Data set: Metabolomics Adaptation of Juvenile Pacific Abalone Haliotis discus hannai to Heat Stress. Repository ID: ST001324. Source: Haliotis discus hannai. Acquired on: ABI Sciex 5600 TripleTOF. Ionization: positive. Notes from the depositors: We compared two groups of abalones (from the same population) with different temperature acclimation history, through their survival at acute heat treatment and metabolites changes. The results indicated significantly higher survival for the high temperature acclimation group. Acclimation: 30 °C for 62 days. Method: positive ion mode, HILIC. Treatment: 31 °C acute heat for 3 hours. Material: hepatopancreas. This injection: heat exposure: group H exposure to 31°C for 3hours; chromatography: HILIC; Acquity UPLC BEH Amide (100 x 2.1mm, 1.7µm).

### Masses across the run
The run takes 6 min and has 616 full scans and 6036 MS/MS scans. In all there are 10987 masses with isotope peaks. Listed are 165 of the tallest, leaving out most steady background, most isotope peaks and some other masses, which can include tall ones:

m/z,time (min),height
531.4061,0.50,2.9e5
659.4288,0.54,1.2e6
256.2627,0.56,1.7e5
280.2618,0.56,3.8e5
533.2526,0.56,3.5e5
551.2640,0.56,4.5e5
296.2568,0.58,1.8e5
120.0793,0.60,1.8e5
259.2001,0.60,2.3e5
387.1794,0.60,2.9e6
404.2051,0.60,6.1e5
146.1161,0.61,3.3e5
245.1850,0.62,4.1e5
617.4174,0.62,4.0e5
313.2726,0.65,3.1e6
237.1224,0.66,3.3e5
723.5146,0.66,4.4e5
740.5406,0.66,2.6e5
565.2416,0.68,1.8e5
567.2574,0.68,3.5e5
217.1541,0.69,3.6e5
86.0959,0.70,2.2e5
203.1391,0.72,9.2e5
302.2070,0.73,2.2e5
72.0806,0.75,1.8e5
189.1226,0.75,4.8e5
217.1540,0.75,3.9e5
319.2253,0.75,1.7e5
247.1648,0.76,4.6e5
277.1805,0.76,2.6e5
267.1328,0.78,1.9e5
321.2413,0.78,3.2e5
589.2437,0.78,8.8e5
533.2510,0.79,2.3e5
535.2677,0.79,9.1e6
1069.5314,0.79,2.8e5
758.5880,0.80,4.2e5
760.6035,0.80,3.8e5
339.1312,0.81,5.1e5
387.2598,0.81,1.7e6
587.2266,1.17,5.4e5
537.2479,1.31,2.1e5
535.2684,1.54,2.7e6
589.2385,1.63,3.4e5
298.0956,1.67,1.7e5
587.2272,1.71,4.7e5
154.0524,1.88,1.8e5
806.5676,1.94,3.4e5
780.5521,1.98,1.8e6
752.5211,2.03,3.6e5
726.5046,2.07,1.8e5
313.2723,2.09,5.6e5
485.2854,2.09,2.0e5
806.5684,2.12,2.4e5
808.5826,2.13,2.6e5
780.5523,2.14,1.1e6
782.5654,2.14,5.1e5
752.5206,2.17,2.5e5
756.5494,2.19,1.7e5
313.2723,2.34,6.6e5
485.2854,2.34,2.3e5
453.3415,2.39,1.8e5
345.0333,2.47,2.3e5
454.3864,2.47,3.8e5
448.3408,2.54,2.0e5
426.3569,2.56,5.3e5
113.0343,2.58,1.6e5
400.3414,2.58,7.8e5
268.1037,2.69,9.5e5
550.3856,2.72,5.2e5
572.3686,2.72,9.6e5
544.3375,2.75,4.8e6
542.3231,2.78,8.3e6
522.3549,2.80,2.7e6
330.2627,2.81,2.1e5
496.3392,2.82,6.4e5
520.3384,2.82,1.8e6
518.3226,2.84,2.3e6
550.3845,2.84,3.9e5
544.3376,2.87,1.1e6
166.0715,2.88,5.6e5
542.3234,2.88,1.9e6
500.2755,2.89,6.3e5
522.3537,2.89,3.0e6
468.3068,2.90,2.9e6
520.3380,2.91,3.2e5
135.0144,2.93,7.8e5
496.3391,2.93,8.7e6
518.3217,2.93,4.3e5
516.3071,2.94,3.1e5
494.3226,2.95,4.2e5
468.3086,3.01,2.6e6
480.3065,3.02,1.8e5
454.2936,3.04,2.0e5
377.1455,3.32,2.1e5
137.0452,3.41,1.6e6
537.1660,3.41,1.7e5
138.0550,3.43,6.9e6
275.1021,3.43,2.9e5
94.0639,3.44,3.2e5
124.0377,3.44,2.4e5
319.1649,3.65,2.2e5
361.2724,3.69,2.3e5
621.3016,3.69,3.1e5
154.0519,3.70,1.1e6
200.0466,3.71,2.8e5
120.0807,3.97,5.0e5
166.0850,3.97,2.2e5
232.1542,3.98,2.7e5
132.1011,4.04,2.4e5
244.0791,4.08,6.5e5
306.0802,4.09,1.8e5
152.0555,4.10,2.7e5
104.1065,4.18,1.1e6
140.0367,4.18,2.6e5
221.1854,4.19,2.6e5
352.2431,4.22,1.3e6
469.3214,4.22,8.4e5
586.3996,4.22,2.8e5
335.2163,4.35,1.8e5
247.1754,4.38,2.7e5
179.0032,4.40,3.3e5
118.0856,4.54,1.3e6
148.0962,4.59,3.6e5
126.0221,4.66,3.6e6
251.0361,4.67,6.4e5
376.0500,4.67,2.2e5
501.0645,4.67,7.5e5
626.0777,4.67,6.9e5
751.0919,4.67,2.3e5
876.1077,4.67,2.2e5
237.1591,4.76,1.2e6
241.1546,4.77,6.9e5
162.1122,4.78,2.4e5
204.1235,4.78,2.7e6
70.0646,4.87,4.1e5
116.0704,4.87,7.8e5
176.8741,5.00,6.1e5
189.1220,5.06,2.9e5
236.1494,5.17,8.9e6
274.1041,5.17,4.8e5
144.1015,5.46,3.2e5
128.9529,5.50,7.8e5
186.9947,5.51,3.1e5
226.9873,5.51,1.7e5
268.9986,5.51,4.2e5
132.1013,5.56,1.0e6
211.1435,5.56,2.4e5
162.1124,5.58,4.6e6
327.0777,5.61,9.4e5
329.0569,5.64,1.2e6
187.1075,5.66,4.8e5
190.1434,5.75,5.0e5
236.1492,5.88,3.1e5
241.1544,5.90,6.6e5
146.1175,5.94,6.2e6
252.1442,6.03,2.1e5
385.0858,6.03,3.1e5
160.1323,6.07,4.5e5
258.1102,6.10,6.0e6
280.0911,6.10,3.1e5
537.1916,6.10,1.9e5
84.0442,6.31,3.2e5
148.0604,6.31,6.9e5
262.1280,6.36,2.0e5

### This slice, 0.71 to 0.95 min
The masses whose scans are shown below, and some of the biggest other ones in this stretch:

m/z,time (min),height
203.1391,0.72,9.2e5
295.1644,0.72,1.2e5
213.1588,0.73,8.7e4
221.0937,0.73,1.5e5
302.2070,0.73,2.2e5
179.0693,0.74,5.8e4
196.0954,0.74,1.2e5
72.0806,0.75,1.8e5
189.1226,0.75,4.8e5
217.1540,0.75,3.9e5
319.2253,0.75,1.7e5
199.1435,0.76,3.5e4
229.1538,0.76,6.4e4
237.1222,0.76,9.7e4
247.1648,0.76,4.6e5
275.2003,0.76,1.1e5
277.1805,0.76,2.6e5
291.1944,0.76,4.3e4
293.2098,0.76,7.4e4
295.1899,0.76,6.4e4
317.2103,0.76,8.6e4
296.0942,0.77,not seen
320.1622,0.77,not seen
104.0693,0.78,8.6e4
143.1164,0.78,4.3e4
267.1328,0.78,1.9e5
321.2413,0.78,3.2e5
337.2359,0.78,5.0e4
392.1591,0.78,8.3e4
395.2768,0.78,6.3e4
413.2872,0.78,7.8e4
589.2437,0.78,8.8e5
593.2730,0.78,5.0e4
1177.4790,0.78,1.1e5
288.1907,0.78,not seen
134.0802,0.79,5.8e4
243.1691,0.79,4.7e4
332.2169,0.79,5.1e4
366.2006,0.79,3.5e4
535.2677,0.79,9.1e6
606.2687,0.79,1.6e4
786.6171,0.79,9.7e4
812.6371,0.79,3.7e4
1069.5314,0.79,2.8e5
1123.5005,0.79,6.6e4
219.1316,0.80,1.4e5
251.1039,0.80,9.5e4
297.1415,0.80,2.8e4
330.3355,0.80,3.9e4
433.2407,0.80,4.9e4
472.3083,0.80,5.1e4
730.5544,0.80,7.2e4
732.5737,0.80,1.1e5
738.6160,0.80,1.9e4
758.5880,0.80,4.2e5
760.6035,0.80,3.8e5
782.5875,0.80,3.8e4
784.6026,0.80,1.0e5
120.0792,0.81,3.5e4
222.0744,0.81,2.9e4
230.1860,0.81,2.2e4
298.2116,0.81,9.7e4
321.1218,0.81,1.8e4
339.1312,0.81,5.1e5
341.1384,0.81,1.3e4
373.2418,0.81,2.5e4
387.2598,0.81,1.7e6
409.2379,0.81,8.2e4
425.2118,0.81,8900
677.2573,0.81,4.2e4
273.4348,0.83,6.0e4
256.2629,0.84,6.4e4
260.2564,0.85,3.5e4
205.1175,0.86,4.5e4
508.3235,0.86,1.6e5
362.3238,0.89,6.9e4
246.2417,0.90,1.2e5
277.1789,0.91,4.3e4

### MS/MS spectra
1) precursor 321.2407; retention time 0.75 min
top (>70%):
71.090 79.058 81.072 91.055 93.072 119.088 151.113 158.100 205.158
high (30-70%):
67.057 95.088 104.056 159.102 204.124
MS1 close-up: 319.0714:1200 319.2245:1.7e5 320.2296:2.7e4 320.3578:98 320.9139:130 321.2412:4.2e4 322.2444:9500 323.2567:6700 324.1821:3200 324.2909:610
The ion is C20H33O3+.
Annotated peaks: 159.102 = C8H15O3+; 151.113 = C10H15O+; 119.088 = C9H11+; 95.088 = C7H11+; 93.072 = C7H9+; 91.055 = C7H7+; 81.072 = C6H9+

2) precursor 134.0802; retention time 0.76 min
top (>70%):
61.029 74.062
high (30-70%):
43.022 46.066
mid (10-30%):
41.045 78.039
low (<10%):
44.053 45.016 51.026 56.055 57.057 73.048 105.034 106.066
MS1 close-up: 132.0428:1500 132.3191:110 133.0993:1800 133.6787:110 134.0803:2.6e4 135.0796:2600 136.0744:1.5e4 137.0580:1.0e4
Best ion formula, uncertain: C5H12NO3+. Much of the strong signal is not assigned to this ion.

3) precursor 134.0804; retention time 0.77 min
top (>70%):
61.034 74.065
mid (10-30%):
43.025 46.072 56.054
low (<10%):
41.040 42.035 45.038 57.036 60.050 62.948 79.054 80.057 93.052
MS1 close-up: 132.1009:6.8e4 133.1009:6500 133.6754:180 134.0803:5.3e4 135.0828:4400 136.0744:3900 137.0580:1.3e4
Best ion formula, uncertain: C5H12NO3+. Much of the strong signal is not assigned to this ion.

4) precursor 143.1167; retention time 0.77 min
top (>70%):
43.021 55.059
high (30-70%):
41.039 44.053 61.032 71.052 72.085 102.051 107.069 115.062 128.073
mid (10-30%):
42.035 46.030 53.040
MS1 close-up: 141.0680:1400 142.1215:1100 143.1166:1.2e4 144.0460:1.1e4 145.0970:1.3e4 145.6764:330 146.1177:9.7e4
Best ion formula, uncertain: C7H15N2O+. This spectrum alone may not be enough to confirm it. Much of the strong signal is not assigned to this ion.

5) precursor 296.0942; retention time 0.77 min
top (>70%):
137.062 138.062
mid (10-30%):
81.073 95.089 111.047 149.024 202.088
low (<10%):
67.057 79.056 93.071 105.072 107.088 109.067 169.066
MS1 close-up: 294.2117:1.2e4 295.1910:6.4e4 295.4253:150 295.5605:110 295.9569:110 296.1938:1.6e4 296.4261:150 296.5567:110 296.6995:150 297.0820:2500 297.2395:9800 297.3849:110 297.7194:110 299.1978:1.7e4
By mass alone: 109.067 C7H9O+, 107.088 C8H11+, 105.072 C8H9+, 93.071 C7H9+, 79.056 C6H7+. No confident formula. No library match.

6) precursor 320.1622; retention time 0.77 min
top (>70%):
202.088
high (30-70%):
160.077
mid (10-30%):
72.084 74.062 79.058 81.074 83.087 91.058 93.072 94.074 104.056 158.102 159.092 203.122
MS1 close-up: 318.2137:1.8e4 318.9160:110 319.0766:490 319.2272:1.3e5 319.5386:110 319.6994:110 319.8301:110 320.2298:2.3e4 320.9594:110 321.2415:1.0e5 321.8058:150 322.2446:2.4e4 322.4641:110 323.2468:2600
By mass alone: 93.072 C7H9+, 83.087 C6H11+. No confident formula. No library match.

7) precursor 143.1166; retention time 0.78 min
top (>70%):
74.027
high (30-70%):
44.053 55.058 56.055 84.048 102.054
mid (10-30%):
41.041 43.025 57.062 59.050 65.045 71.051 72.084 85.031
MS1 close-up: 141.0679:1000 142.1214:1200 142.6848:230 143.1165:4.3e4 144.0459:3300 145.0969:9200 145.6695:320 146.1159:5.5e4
Best ion formula, uncertain: C7H15N2O+. This spectrum alone may not be enough to confirm it. Much of the strong signal is not assigned to this ion.

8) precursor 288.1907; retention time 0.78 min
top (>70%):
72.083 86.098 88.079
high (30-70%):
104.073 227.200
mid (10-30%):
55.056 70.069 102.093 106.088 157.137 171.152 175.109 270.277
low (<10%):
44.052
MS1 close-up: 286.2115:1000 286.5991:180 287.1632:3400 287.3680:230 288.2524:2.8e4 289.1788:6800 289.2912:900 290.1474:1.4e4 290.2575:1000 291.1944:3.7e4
Likely formula C11H22N2O4 ([M+CH3CN+H]+, ion C13H26N3O4+). This ion alone may not settle the call.
Annotated peaks: 175.109 = C7H15N2O3+; 171.152 = C9H19N2O+; 106.088 = C4H12NO2+; 104.073 = C4H10NO2+; 102.093 = C5H12NO+; 86.098 = C5H12N+; 72.083 = C4H10N+

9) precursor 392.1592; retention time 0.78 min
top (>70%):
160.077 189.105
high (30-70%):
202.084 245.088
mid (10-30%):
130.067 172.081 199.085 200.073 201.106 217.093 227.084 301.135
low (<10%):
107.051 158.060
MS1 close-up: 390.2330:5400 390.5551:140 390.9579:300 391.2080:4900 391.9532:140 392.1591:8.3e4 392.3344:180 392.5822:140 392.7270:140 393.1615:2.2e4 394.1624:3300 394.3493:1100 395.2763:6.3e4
Tentative formulas, best first: C19H26N3O4S+ 0.13. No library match.

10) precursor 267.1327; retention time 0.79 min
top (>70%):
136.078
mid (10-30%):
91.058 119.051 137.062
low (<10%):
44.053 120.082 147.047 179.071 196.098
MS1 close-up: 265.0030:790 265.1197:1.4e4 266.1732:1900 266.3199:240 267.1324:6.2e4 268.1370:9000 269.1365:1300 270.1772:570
[M+H]+ of C13H18N2O4; a weak lead is COC(=O)C(Cc1ccc(O)cc1)NC(=O)C(C)N or something close to it. Class: Carboxylic acids and derivatives.
Annotated peaks: 179.071 = C10H11O3+ loss of C3H8N2O; 137.062 = C8H9O2+; 136.078 = C8H10NO+; 120.082 = C8H10N+; 119.051 = C8H7O+

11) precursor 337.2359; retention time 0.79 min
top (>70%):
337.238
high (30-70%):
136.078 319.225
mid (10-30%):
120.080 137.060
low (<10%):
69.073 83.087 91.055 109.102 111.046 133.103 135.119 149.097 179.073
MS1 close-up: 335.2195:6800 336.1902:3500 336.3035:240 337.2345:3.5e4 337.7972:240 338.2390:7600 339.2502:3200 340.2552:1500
By mass alone: 135.119 C10H15+, 133.103 C10H13+, 109.102 C8H13+, 83.087 C6H11+. No confident formula. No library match.

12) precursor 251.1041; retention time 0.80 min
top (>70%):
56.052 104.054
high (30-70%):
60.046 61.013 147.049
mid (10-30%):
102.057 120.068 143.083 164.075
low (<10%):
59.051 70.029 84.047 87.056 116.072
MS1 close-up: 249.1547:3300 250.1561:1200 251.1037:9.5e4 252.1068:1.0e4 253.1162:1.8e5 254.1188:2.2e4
By mass alone: 116.072 C5H10NO2+, 102.057 C4H8NO2+, 87.056 C3H7N2O+. No confident formula. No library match.

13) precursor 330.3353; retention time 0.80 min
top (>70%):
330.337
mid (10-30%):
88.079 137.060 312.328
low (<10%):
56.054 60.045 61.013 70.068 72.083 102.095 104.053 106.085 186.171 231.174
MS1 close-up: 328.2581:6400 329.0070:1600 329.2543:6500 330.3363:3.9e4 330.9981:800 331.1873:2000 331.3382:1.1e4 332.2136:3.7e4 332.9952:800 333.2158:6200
Likely formula C20H43NO2 ([M+H]+, ion C20H44NO2+).

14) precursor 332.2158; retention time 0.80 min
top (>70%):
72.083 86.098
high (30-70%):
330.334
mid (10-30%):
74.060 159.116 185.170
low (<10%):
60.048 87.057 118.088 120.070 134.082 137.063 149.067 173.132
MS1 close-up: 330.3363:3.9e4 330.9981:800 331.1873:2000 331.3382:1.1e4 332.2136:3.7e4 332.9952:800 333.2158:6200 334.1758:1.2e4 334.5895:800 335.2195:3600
Best ion formula, uncertain: C15H30N3O5+. This spectrum alone may not be enough to confirm it.
Annotated peaks: 118.088 = C5H12NO2+; 86.098 = C5H12N+; 74.060 = C3H8NO+; 72.083 = C4H10N+

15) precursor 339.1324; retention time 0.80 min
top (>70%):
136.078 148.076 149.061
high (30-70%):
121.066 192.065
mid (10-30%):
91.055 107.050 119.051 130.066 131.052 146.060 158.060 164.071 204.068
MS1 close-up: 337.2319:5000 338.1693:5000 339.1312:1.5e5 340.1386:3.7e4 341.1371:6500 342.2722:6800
[M+H]+ of C19H18N2O4; a weak lead is O=C1NC(CO)C(c2ccc(O)cc2)OC1c1c[nH]c2ccccc12 or something close to it.
Annotated peaks: 204.068 = C11H10NO3+; 164.071 = C9H10NO2+; 158.060 = C10H8NO+; 149.061 = C9H9O2+; 148.076 = C9H10NO+; 146.060 = C9H8NO+; 136.078 = C8H10NO+; 131.052 = C9H7O+; 130.066 = C9H8N+; 121.066 = C8H9O+; 119.051 = C8H7O+; 107.050 = C7H7O+; 91.055 = C7H7+
Ranked candidates for C19H18N2O4 [M+H]+: 35% O=C1NC(CO)C(c2ccc(O)cc2)OC1c1c[nH]c2ccccc12; 65% none of these

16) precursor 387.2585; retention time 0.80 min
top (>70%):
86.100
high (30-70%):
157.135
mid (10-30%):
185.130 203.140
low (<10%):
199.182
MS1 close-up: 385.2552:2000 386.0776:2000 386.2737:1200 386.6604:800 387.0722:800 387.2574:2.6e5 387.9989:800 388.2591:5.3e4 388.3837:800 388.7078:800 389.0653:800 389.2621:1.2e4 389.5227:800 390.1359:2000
Likely formula C18H34N4O5 ([M+H]+, ion C18H35N4O5+). Much of the strong signal is not assigned to this ion.

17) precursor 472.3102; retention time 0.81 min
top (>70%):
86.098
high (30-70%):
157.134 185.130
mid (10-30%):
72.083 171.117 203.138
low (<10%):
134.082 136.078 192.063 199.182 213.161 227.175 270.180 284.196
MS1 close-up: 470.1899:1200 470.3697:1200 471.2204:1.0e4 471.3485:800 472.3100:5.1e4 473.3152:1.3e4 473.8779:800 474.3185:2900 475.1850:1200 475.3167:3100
Best ion formula, uncertain: C22H42N5O6+. This spectrum alone may not be enough to confirm it.
Annotated peaks: 270.180 = C8H24N5O5+; 199.182 = C11H23N2O+; 192.063 = C5H10N3O5+; 185.130 = C9H17N2O2+; 171.117 = C13H15+; 134.082 = C5H12NO3+; 86.098 = C5H12N+; 72.083 = C4H10N+

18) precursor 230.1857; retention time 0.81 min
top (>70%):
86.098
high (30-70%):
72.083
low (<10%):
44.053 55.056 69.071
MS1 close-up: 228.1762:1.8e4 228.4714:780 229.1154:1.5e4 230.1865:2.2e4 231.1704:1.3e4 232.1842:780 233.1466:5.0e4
Likely formula C11H23N3O2 ([M+H]+, ion C11H24N3O2+). Class: Carboxylic acids and derivatives.
Annotated peaks: 86.098 = C5H12N+; 72.083 = C4H10N+

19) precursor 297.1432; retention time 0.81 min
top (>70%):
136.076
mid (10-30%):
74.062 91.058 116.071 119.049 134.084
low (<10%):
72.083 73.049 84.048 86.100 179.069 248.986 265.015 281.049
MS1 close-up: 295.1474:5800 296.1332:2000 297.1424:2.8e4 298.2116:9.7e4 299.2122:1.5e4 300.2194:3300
Best ion formula, uncertain: C14H21N2O5+. This spectrum alone may not be enough to confirm it.
Annotated peaks: 136.076 = C8H10NO+; 134.084 = C5H12NO3+; 119.049 = C8H7O+; 116.071 = C5H10NO2+

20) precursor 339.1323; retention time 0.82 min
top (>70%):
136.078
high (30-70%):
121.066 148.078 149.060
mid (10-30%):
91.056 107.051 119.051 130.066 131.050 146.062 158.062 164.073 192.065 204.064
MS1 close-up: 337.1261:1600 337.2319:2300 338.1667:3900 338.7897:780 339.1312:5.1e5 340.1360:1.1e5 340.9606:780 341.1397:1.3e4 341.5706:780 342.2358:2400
[M+H]+ of C19H18N2O4; a weak lead is O=C1NC(CO)C(c2ccc(O)cc2)OC1c1c[nH]c2ccccc12 or something close to it.
Annotated peaks: 164.073 = C9H10NO2+; 158.062 = C10H8NO+; 149.060 = C9H9O2+; 148.078 = C9H10NO+; 146.062 = C9H8NO+; 136.078 = C8H10NO+; 131.050 = C9H7O+; 130.066 = C9H8N+; 121.066 = C8H9O+; 119.051 = C8H7O+; 107.051 = C7H7O+; 91.056 = C7H7+
Ranked candidates for C19H18N2O4 [M+H]+: 35% O=C1NC(CO)C(c2ccc(O)cc2)OC1c1c[nH]c2ccccc12; 65% none of these

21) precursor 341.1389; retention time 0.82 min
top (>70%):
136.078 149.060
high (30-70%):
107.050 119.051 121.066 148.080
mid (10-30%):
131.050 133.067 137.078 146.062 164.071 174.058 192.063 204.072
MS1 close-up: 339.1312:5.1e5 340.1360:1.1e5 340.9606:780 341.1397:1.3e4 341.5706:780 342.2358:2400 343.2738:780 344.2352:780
Best ion formula, uncertain: C19H19N2O4+. The selected precursor is its M+2 isotope peak.

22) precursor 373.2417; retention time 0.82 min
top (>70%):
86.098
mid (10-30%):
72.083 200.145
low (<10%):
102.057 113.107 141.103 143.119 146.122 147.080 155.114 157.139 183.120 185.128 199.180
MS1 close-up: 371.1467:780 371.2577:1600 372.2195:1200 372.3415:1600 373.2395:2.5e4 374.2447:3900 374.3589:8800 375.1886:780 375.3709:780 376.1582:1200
By mass alone: 86.098 C5H12N+, 72.083 C4H10N+. Often a marker: 86.098 (leucine or isoleucine immonium); isomers are possible. No confident formula. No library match.

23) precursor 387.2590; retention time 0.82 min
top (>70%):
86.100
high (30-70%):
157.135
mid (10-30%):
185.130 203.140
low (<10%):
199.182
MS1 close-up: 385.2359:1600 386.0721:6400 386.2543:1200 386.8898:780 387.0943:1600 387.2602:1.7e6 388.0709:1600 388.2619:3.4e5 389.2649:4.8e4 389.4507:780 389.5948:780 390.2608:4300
Likely formula C18H34N4O5 ([M+H]+, ion C18H35N4O5+). Much of the strong signal is not assigned to this ion.

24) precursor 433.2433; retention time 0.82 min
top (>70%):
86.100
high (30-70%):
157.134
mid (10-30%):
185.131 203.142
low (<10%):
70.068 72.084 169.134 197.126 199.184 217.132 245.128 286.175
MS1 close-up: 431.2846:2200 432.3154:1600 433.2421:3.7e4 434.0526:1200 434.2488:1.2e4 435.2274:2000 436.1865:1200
Best ion formula, uncertain: C22H33N4O5+. This spectrum alone may not be enough to confirm it. Much of the strong signal is not assigned to this ion.

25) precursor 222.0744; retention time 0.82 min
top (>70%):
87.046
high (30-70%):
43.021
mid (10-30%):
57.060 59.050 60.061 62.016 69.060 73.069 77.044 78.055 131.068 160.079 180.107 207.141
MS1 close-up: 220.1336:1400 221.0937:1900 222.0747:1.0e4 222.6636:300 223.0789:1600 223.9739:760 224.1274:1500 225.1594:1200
By mass alone: 78.055 C2H8NO2+, 59.050 C3H7O+. No confident formula. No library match.

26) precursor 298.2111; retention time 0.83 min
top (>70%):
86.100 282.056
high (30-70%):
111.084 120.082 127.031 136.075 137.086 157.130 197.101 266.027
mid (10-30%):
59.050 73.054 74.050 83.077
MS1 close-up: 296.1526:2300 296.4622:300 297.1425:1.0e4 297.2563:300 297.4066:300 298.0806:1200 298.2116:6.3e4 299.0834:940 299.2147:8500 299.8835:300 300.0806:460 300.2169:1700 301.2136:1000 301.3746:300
By mass alone: 120.082 C8H10N+, 59.050 C3H7O+. Often a marker: 120.082 (phenylalanine immonium); isomers are possible. No confident formula. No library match.

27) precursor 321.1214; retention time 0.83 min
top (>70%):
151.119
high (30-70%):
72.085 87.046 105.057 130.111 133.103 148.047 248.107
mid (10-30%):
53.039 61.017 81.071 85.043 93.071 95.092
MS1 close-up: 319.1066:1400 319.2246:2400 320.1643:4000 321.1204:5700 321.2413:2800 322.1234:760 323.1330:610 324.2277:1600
Best ion formula, uncertain: C19H17N2O3+. This ion alone may not settle the call.

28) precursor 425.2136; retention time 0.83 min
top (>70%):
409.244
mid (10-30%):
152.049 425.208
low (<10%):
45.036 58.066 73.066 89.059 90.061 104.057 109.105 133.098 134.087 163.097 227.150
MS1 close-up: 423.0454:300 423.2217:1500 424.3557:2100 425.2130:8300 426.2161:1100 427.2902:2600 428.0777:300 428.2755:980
The ion is C18H34KN4O5+. This ion alone may not settle the call. Much of the strong signal is not assigned to this ion.

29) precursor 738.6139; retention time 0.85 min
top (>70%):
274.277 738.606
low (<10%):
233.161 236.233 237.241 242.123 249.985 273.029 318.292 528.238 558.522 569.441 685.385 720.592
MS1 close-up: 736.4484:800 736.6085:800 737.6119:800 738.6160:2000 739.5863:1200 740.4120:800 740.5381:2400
Tentative formulas, best first: C44H85NO5P+ 0.10. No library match.

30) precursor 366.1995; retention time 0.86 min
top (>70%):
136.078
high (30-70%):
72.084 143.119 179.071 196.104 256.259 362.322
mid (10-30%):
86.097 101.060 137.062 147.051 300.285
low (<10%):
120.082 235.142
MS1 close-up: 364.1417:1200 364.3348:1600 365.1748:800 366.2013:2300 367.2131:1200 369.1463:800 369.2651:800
Best ion formula, uncertain: C18H28N3O5+.
Annotated peaks: 179.071 = C10H11O3+; 143.119 = C7H15N2O+; 137.062 = C8H9O2+; 136.078 = C8H10NO+; 120.082 = C8H10N+; 101.060 = C5H9O2+; 86.097 = C5H12N+

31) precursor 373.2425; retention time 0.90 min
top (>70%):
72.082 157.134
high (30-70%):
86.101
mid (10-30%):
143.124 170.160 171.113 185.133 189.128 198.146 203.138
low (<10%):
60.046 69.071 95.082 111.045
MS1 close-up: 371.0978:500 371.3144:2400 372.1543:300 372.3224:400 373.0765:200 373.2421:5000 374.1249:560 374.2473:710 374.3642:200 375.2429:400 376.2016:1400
Best ion formula, uncertain: C17H33N4O5+. This spectrum alone may not be enough to confirm it.
Annotated peaks: 189.128 = C13H17O+; 185.133 = C14H17+; 171.113 = C8H15N2O2+; 157.134 = C8H17N2O+; 111.045 = C6H7O2+; 72.082 = C4H10N+; 69.071 = C5H9+

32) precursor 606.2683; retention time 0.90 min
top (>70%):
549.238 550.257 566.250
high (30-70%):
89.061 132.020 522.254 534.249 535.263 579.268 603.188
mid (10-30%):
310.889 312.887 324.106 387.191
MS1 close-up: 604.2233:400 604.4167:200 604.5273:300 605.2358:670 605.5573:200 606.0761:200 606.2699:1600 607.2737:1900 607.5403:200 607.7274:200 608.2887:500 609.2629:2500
Losses from the precursor: HCN to 579.268. By mass alone: 89.061 C4H9O2+. Often a marker: 89.061 (polyethylene glycol unit); isomers are possible. No confident formula. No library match.

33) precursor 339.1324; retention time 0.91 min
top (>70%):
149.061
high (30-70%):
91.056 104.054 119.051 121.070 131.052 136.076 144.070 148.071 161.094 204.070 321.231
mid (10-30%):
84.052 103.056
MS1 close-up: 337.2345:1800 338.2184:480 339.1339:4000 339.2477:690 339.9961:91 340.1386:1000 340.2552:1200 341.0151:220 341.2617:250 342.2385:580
The ion is C19H19N2O4+. A better scan would help confirm this.

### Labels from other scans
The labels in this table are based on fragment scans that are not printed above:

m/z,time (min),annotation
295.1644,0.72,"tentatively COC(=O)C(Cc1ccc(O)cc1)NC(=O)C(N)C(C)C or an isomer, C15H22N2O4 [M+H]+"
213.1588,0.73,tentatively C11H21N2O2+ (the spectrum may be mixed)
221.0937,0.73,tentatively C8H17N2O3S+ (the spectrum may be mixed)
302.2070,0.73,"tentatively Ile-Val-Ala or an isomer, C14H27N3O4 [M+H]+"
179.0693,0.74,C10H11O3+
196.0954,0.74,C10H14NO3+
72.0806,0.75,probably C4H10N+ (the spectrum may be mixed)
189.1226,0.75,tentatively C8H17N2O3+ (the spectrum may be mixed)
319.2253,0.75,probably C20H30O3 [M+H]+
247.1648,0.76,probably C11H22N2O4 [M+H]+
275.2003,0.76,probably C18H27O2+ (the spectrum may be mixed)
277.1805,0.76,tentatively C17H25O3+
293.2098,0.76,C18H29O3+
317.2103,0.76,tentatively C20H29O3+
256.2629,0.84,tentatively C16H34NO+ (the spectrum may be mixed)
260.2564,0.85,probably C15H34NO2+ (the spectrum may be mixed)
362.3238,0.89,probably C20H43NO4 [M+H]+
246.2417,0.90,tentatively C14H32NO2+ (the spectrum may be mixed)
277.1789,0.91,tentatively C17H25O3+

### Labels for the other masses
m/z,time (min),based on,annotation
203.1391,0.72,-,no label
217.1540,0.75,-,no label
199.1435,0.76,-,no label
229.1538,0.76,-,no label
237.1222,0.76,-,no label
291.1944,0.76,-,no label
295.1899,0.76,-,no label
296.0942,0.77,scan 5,no label
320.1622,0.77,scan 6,no label
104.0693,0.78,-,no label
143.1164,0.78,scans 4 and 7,tentatively C7H15N2O+ (the spectrum may be mixed)
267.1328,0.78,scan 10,"tentatively COC(=O)C(Cc1ccc(O)cc1)NC(=O)C(C)N or an isomer, C13H18N2O4 [M+H]+"
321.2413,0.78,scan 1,C20H33O3+
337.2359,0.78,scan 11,no label
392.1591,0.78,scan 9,no label
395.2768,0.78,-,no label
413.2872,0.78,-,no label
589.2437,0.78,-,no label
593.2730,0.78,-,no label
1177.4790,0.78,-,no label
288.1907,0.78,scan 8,"probably C11H22N2O4 [M+CH3CN+H]+ (not in the survey scan, so doubtful)"
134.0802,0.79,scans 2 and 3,tentatively C5H12NO3+ (the spectrum may be mixed)
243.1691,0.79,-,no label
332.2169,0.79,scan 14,tentatively C15H30N3O5+
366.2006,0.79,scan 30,tentatively C18H28N3O5+
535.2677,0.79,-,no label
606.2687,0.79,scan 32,no label
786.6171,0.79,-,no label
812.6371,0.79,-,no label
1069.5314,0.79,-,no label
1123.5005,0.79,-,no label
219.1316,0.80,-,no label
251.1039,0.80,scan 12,no label
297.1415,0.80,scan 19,tentatively C14H21N2O5+
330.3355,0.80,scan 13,probably C20H43NO2 [M+H]+
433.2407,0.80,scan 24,tentatively C22H33N4O5+ (the spectrum may be mixed)
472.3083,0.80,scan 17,tentatively C22H42N5O6+
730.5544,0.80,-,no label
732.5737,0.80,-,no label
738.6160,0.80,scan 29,no label
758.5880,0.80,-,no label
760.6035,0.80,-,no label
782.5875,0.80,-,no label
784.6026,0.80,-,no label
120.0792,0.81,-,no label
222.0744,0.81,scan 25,no label
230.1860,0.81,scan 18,probably C11H23N3O2 [M+H]+
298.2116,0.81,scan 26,no label
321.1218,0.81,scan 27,tentatively C19H17N2O3+
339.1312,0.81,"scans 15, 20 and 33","tentatively O=C1NC(CO)C(c2ccc(O)cc2)OC1c1c[nH]c2ccccc12 or an isomer, C19H18N2O4 [M+H]+"
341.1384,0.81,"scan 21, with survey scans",probably an isotope peak of 339.1312
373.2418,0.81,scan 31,tentatively C17H33N4O5+
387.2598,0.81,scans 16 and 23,probably C18H34N4O5 [M+H]+ (the spectrum may be mixed)
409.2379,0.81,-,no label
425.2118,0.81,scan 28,probably C18H34KN4O5+ (the spectrum may be mixed)
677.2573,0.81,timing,probably [2M+H]+ of the molecule that gives 339.1312 (tentatively O=C1NC(CO)C(c2ccc(O)cc2)OC1c1c[nH]c2ccccc12 or an isomer)
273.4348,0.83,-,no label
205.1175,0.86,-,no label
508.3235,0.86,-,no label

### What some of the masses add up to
- At 0.81 min, 2 masses probably come from one molecule, tentatively O=C1NC(CO)C(c2ccc(O)cc2)OC1c1c[nH]c2ccccc12 or an isomer (C19H18N2O4): 339.1312 [M+H]+ and 677.2573 [2M+H]+.